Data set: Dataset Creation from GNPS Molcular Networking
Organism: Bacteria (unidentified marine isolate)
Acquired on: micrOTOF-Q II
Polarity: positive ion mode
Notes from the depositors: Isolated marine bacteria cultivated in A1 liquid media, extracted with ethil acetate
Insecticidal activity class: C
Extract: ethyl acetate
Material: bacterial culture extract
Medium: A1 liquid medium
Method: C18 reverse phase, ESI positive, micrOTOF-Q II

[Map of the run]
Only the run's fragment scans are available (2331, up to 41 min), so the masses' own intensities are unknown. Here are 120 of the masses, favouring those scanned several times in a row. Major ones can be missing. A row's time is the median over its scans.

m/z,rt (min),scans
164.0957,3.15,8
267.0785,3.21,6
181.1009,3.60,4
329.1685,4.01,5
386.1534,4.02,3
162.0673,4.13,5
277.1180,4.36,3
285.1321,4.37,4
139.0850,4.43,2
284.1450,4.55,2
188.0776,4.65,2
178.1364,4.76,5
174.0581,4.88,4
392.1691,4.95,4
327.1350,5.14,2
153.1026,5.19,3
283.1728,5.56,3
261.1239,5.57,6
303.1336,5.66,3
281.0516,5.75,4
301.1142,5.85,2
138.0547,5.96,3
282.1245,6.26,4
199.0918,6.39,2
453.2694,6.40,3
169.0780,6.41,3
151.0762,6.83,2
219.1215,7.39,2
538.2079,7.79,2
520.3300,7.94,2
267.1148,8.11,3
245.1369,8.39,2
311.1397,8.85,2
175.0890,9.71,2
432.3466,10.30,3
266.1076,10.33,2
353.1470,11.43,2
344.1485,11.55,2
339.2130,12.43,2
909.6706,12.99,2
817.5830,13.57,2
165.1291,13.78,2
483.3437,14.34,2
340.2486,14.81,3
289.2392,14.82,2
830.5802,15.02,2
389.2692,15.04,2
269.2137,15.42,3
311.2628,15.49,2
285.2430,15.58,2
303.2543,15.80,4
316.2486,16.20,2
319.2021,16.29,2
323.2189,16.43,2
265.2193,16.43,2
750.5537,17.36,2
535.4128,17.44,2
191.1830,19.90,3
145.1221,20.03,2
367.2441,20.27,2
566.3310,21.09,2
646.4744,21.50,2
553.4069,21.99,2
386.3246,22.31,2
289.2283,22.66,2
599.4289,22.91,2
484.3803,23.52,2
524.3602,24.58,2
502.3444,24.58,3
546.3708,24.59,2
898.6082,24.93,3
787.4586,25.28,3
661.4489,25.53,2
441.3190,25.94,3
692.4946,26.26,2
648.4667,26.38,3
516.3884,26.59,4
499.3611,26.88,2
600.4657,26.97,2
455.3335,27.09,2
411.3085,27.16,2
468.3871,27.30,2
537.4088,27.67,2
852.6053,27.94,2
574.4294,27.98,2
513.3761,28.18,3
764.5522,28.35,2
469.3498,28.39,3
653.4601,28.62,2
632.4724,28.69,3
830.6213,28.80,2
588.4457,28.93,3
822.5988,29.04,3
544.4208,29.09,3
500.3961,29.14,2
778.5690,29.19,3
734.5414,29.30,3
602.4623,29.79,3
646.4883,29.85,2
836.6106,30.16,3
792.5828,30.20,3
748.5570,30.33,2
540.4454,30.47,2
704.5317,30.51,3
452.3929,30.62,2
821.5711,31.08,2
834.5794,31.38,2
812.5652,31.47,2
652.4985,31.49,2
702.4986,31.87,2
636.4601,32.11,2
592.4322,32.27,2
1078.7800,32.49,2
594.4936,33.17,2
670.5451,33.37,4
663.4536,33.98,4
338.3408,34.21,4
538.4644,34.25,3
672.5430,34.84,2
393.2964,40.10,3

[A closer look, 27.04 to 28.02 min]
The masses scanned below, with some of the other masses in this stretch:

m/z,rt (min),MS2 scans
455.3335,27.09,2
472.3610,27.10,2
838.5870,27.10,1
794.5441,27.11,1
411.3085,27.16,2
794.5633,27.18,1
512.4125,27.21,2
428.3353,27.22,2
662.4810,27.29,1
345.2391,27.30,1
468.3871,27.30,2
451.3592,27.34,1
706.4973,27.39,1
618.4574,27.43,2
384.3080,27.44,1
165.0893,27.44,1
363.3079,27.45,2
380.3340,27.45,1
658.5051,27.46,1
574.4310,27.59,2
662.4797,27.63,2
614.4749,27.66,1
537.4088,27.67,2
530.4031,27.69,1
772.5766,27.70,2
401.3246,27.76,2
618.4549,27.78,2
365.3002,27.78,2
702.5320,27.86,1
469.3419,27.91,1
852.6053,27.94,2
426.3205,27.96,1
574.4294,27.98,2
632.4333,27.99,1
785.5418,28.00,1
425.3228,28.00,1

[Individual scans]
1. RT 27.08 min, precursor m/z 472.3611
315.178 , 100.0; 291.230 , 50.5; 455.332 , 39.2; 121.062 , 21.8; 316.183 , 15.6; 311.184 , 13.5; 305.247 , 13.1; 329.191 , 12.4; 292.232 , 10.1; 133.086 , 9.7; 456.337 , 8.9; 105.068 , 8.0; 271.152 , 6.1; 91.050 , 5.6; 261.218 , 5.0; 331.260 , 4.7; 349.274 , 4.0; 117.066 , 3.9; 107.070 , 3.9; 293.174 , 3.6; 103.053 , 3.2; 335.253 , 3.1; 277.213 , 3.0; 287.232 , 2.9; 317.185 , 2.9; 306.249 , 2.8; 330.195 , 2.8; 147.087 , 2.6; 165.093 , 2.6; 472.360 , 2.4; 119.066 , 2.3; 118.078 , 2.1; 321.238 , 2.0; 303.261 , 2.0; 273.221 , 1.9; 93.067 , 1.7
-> Likely formula C26H46O6 ([M+NH4]+, ion C26H50NO6+).
Peak assignments: m/z 472.360 C26H50NO6+ precursor; m/z 455.332 C26H47O6+ (NH3 lost); m/z 329.191 C17H29O6+ (C9H21N lost); m/z 315.178 C16H27O6+ (C10H23N lost); m/z 271.152 C14H23O5+; m/z 105.068 C8H9+

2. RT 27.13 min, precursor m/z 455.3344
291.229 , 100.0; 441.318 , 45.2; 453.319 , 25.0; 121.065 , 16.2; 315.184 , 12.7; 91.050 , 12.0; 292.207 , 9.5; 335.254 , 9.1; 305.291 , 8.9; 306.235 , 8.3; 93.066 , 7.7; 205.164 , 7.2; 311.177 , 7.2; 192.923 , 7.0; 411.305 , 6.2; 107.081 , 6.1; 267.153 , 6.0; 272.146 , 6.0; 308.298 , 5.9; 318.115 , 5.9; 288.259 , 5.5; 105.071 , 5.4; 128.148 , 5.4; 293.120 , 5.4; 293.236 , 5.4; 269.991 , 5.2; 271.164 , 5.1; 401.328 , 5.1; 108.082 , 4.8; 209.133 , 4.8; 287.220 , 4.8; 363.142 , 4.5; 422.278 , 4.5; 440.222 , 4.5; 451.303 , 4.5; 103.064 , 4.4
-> Elutes with scan 1, and together they fit one molecule, C26H46O6, as [M+NH4]+ there and [M+H]+ here. That would make the ion C26H47O6+.
Peak assignments: m/z 441.318 C25H45O6+ (CH2 lost); m/z 411.305 C24H43O5+ (C2H4O lost); m/z 401.328 C23H45O5+ (C3H2O lost); m/z 335.254 C21H35O3+ (C5H12O3 lost); m/z 291.229 C19H31O2+ (C7H16O4 lost); m/z 287.220 C16H31O4+ (C10H16O2 lost); m/z 209.133 C16H17+; m/z 121.065 C8H9O+; m/z 105.071 C8H9+

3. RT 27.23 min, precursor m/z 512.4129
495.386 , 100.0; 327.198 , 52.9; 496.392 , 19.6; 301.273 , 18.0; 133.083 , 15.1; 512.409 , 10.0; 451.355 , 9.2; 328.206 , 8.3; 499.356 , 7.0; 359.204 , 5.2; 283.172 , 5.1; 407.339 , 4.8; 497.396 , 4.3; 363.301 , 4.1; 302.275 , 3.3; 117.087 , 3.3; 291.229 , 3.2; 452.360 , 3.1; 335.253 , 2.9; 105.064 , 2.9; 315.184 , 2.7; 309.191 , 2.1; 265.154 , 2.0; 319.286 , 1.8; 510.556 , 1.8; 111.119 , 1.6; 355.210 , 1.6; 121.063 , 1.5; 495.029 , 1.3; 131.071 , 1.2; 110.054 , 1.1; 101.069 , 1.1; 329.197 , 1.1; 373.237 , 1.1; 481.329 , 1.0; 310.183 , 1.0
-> Losses from the precursor: NH3 to 495.386.

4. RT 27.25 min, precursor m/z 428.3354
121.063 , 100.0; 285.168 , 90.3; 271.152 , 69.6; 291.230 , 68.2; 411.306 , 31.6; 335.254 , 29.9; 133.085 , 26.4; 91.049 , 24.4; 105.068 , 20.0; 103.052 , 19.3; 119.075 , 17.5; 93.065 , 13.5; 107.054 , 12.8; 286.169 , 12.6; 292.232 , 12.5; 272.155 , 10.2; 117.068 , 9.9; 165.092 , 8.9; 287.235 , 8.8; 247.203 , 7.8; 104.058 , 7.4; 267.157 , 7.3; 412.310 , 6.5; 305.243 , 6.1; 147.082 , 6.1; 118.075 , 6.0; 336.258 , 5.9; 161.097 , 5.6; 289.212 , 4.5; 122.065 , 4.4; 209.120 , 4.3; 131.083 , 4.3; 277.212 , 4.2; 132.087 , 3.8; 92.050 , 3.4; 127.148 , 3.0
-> Likely formula C24H42O5 ([M+NH4]+, ion C24H46NO5+).
Peak assignments: m/z 411.306 C24H43O5+ (NH3 lost); m/z 335.254 C21H35O3+; m/z 285.168 C15H25O5+ (C9H21N lost); m/z 271.152 C14H23O5+ (C10H23N lost); m/z 165.092 C10H13O2+; m/z 161.097 C11H13O+; m/z 121.063 C8H9O+; m/z 117.068 C9H9+; m/z 105.068 C8H9+; m/z 103.052 C8H7+

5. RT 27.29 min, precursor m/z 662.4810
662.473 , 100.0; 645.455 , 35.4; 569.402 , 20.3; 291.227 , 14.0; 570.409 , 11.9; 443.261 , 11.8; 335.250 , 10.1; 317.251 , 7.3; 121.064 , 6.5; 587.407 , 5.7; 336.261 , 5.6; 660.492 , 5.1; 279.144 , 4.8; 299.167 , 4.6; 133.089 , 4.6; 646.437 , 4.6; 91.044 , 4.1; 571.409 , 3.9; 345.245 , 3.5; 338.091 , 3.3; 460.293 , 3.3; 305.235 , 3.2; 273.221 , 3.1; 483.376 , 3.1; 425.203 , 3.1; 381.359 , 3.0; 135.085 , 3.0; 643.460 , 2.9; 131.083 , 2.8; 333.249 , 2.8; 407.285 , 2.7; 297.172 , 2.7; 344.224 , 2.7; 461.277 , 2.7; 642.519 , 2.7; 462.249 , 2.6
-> Tentative composition C35H68NO10+. This scan alone may not settle the call.
Peak assignments: m/z 645.455 C35H65O10+ (NH3 lost); m/z 587.407 C32H59O9+ (C3H9NO lost); m/z 569.402 C32H57O8+; m/z 483.376 C32H51O3+; m/z 461.277 C23H41O9+; m/z 460.293 C23H42NO8+; m/z 344.224 C21H30NO3+; m/z 299.167 C12H27O8+; m/z 279.144 C12H23O7+; m/z 273.221 C19H29O+; m/z 121.064 C8H9O+

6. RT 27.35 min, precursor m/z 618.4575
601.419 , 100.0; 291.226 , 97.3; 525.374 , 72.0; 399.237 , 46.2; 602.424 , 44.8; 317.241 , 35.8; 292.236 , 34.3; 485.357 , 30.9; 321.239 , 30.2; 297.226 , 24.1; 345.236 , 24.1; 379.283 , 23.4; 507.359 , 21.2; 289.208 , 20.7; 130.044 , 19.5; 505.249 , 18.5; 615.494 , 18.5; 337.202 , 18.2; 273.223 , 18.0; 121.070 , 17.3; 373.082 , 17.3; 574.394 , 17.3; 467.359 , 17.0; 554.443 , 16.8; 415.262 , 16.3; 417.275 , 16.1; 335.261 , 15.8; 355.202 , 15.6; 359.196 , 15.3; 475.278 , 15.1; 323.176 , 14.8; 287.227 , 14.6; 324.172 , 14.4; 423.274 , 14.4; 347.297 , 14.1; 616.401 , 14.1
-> Tentative composition C33H64NO9+. This scan alone may not settle the call.

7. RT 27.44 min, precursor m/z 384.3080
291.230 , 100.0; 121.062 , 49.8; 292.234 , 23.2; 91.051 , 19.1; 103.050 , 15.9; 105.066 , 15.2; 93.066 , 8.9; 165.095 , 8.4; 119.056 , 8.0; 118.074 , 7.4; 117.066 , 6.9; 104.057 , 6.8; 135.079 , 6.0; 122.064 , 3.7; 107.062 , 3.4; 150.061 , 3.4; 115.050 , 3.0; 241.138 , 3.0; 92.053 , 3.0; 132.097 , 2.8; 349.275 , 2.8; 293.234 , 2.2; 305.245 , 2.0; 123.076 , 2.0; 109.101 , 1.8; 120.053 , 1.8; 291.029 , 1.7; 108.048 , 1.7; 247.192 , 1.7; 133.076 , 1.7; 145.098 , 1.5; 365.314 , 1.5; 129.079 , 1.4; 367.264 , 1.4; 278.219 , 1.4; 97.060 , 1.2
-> Likely formula C22H38O4 ([M+NH4]+, ion C22H42NO4+). Some main peaks are unassigned, so the spectrum may be mixed.

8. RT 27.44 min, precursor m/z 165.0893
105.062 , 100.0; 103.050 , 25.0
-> Likely formula C10H12O2 ([M+H]+, ion C10H13O2+). Some main peaks are unassigned, so the spectrum may be mixed.

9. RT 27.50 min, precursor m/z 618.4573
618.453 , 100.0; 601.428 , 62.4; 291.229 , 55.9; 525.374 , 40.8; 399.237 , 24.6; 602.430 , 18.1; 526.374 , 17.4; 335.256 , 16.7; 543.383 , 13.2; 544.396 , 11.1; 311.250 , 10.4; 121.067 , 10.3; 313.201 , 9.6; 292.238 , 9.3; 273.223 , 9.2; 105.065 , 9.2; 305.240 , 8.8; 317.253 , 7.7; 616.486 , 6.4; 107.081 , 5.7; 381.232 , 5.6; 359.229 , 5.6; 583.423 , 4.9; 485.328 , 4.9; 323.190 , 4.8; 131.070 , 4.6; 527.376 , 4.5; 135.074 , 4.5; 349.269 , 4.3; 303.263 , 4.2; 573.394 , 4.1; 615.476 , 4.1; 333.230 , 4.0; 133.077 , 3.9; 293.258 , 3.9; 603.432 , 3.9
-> Likely formula C33H60O9 ([M+NH4]+, ion C33H64NO9+).
Peak assignments: m/z 618.453 C33H64NO9+ precursor; m/z 601.428 C33H61O9+ (NH3 lost); m/z 583.423 C33H59O8+ (H2O + NH3 lost); m/z 573.394 C31H57O9+ (C2H7N lost); m/z 543.383 C30H55O8+ (C3H9NO lost); m/z 525.374 C30H53O7+; m/z 335.256 C21H35O3+; m/z 313.201 C17H29O5+; m/z 291.229 C19H31O2+; m/z 273.223 C19H29O+; m/z 131.070 C6H11O3+

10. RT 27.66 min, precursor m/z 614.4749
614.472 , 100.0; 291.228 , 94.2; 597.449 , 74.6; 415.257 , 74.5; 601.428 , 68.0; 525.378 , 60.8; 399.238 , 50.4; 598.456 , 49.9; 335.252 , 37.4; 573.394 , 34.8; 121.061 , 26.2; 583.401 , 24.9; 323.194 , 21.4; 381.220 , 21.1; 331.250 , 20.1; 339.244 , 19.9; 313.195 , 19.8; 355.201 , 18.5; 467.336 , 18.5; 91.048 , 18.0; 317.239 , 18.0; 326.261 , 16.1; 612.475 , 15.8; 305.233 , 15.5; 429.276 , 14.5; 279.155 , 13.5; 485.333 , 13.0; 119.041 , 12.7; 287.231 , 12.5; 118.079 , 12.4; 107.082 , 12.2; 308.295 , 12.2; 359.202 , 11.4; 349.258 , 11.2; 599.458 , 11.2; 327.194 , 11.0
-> Tentative formulas, best first: C33H64N3O7+ 0.30. Losses from the precursor: NH3 to 597.449.

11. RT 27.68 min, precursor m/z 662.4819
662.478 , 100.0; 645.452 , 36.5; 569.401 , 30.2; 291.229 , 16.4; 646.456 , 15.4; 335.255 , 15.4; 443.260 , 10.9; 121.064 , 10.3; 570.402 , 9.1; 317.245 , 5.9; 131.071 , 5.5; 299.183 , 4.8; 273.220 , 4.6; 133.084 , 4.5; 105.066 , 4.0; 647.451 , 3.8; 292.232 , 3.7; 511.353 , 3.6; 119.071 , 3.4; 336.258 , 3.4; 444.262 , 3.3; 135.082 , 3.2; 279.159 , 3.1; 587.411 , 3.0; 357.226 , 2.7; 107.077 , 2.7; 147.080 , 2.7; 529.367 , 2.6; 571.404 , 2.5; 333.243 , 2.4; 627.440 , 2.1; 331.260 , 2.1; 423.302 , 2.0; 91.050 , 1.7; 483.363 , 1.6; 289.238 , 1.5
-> Tentative composition C35H68NO10+.
Peak assignments: m/z 662.478 C35H68NO10+ precursor; m/z 645.452 C35H65O10+ (NH3 lost); m/z 627.440 C35H63O9+ (H2O + NH3 lost); m/z 587.411 C32H59O9+ (C3H9NO lost); m/z 569.401 C32H57O8+; m/z 529.367 C29H53O8+ (C6H15NO2 lost); m/z 483.363 C28H51O6+ (C7H17NO4 lost); m/z 357.226 C19H33O6+; m/z 335.255 C21H35O3+; m/z 333.243 C21H33O3+; m/z 331.260 C22H35O2+; m/z 317.245 C21H33O2+; m/z 299.183 C16H27O5+; m/z 291.229 C19H31O2+; m/z 289.238 C16H33O4+; m/z 279.159 C16H23O4+; m/z 273.220 C19H29O+; m/z 147.080 C10H11O+; m/z 135.082 C9H11O+; m/z 131.071 C6H11O3+; m/z 121.064 C8H9O+; m/z 119.071 C5H11O3+

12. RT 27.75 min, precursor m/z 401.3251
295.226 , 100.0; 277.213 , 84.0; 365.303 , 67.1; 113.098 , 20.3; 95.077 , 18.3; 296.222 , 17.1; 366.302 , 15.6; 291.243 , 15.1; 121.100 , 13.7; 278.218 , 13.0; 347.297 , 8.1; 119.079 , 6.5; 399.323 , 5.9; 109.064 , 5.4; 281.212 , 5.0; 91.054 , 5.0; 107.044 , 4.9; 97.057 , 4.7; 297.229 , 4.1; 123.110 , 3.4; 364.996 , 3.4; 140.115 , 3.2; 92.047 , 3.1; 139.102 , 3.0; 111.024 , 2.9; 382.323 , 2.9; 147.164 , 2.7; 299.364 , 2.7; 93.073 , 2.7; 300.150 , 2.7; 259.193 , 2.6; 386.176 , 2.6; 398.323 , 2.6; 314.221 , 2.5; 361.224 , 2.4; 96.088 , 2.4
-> Losses from the precursor: 2 H2O to 365.303. By mass alone: 119.079 C4H11N2O2+.

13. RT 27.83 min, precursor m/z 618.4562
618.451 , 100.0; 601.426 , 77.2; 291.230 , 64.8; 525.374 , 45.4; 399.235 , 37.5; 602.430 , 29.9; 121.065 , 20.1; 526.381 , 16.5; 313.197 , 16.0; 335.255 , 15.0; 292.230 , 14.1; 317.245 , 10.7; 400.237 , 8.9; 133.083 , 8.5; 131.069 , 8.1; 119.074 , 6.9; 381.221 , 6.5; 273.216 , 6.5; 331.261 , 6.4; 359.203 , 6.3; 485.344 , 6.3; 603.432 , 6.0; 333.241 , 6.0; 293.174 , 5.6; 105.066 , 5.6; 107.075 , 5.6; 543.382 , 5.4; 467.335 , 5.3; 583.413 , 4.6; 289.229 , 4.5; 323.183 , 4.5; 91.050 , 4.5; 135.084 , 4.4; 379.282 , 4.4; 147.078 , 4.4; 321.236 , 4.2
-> Tentative composition C33H64NO9+.
Peak assignments: m/z 618.451 C33H64NO9+ precursor; m/z 601.426 C33H61O9+ (NH3 lost); m/z 583.413 C33H59O8+ (H2O + NH3 lost); m/z 543.382 C30H55O8+ (C3H9NO lost); m/z 525.374 C30H53O7+; m/z 485.344 C27H49O7+ (C6H15NO2 lost); m/z 359.203 C18H31O7+; m/z 335.255 C21H35O3+; m/z 333.241 C21H33O3+; m/z 331.261 C22H35O2+; m/z 323.183 C18H27O5+; m/z 317.245 C21H33O2+; m/z 293.174 C17H25O4+; m/z 291.230 C19H31O2+; m/z 147.078 C10H11O+; m/z 131.069 C6H11O3+; m/z 121.065 C8H9O+

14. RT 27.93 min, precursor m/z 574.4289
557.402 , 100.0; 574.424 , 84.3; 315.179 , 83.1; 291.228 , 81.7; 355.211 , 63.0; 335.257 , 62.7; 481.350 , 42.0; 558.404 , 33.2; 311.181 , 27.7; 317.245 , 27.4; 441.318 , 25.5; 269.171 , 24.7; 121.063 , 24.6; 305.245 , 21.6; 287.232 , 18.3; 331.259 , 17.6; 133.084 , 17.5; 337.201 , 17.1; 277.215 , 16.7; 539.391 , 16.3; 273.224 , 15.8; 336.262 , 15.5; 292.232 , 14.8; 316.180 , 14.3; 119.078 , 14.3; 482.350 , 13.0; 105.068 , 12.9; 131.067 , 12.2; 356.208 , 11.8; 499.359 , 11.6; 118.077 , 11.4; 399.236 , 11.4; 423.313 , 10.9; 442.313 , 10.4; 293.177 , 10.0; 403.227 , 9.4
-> Tentative composition C31H60NO8+.
Peak assignments: m/z 574.424 C31H60NO8+ precursor; m/z 557.402 C31H57O8+ (NH3 lost); m/z 539.391 C31H55O7+ (H2O + NH3 lost); m/z 499.359 C28H51O7+ (C3H9NO lost); m/z 481.350 C28H49O6+; m/z 442.313 C24H44NO6+ (C7H16O2 lost); m/z 441.318 C25H45O6+ (C6H15NO2 lost); m/z 403.227 C20H35O8+ (C11H25N lost); m/z 315.179 C16H27O6+; m/z 305.245 C20H33O2+; m/z 291.228 C19H31O2+; m/z 277.215 C18H29O2+; m/z 269.171 C15H25O4+; m/z 121.063 C8H9O+; m/z 105.068 C8H9+

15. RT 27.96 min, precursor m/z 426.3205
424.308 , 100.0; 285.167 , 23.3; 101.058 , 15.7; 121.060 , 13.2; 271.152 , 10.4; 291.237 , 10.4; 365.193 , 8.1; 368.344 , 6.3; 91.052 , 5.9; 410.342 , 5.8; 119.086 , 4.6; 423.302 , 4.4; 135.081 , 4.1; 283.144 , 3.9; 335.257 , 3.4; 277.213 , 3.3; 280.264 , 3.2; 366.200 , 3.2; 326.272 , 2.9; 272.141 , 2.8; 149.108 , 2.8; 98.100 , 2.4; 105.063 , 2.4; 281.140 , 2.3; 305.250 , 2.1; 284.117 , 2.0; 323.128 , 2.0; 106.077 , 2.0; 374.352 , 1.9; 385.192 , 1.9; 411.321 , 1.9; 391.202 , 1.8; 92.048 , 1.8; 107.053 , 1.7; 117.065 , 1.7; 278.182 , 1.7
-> Tentative formulas, best first: C24H44NO5+ 0.67. The first would be C24H40O5 as [M+NH4]+. Assuming C24H44NO5+: fragment formulas: 285.167 C15H25O5+, 271.152 C14H23O5+, 135.081 C9H11O+, 119.086 C9H11+, 101.058 C5H9O2+, 91.052 C7H7+.

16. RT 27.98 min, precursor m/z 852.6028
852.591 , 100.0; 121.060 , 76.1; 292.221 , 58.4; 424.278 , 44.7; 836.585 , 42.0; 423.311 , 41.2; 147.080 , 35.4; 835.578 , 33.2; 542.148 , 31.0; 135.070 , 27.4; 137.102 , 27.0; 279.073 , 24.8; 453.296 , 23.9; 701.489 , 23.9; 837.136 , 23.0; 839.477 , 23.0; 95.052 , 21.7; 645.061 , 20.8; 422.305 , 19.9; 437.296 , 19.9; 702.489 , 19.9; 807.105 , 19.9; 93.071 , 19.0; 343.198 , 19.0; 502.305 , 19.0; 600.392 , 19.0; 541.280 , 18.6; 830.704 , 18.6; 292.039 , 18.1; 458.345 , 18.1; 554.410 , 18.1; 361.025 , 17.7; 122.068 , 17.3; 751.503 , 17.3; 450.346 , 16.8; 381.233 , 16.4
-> Losses from the precursor: NH3 to 835.578. By mass alone: 93.071 C7H9+.

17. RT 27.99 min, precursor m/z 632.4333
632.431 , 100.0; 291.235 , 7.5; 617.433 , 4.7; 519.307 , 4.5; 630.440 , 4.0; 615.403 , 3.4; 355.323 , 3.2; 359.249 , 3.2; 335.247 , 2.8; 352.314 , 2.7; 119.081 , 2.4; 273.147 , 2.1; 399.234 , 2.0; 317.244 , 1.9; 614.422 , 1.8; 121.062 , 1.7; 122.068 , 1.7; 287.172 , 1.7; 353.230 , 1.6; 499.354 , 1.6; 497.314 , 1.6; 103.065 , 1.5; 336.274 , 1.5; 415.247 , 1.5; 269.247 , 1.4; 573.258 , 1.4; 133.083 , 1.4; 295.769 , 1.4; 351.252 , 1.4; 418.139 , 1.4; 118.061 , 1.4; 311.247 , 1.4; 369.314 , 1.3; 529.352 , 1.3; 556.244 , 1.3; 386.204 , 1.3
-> Losses from the precursor: NH3 to 615.403, H2O to 614.422.

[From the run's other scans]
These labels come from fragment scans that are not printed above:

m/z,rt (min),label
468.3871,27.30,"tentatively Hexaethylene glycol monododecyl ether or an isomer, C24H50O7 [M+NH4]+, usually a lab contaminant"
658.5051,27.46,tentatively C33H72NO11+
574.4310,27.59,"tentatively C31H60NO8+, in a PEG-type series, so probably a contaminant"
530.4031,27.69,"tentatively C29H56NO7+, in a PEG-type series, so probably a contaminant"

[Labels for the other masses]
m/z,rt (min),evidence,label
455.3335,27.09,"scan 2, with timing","probably [M+H]+ of the molecule that gives 472.3610 (C26H46O6), in a PEG-type series, so probably a contaminant"
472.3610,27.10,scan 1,"probably C26H46O6 [M+NH4]+, in a PEG-type series, so probably a contaminant"
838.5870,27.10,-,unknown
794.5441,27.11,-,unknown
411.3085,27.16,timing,"probably [M+H]+ of the molecule that gives 428.3353 (C24H42O5), in a PEG-type series, so probably a contaminant"
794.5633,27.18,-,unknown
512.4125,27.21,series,"probably a PEG-type polymer or detergent, in a series with steps of C2H4O"
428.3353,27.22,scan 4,"probably C24H42O5 [M+NH4]+, in a PEG-type series, so probably a contaminant"
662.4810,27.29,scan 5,"tentatively C35H68NO10+, in a PEG-type series, so probably a contaminant"
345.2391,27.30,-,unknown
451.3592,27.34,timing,"probably [M+H]+ of the molecule that gives 468.3871 (tentatively Hexaethylene glycol monododecyl ether or an isomer), usually a lab contaminant"
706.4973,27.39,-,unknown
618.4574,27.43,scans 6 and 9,"probably C33H60O9 [M+NH4]+, in a PEG-type series, so probably a contaminant"
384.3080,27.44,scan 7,"probably C22H38O4 [M+NH4]+ (the spectrum may be mixed), in a PEG-type series, so probably a contaminant"
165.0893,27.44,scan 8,probably C10H12O2 [M+H]+ (the spectrum may be mixed)
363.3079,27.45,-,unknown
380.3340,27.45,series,"probably a PEG-type polymer or detergent, in a series with steps of C2H4O"
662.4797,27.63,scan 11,"tentatively C35H68NO10+, in a PEG-type series, so probably a contaminant"
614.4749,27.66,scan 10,unknown
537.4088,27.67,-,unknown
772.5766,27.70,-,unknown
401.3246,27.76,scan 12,unknown
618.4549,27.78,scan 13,"tentatively C33H64NO9+, in a PEG-type series, so probably a contaminant"
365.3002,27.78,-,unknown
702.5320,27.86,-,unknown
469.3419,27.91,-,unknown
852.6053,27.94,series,"probably a PEG-type polymer or detergent, in a series with steps of C2H4O"
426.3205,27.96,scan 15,unknown
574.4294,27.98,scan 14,"tentatively C31H60NO8+, in a PEG-type series, so probably a contaminant"
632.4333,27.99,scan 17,unknown
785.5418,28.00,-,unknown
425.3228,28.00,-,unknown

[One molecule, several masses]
- At 27.10 min, 2 masses probably come from one molecule, C26H46O6, in a PEG-type series, so probably a contaminant: 472.3610 [M+NH4]+ and 455.3335 [M+H]+.
- At 27.22 min, 2 masses probably come from one molecule, C24H42O5, in a PEG-type series, so probably a contaminant: 428.3353 [M+NH4]+ and 411.3085 [M+H]+.
- At 27.30 min, 2 masses probably come from one molecule, tentatively Hexaethylene glycol monododecyl ether or an isomer (C24H50O7), usually a lab contaminant: 468.3871 [M+NH4]+ and 451.3592 [M+H]+.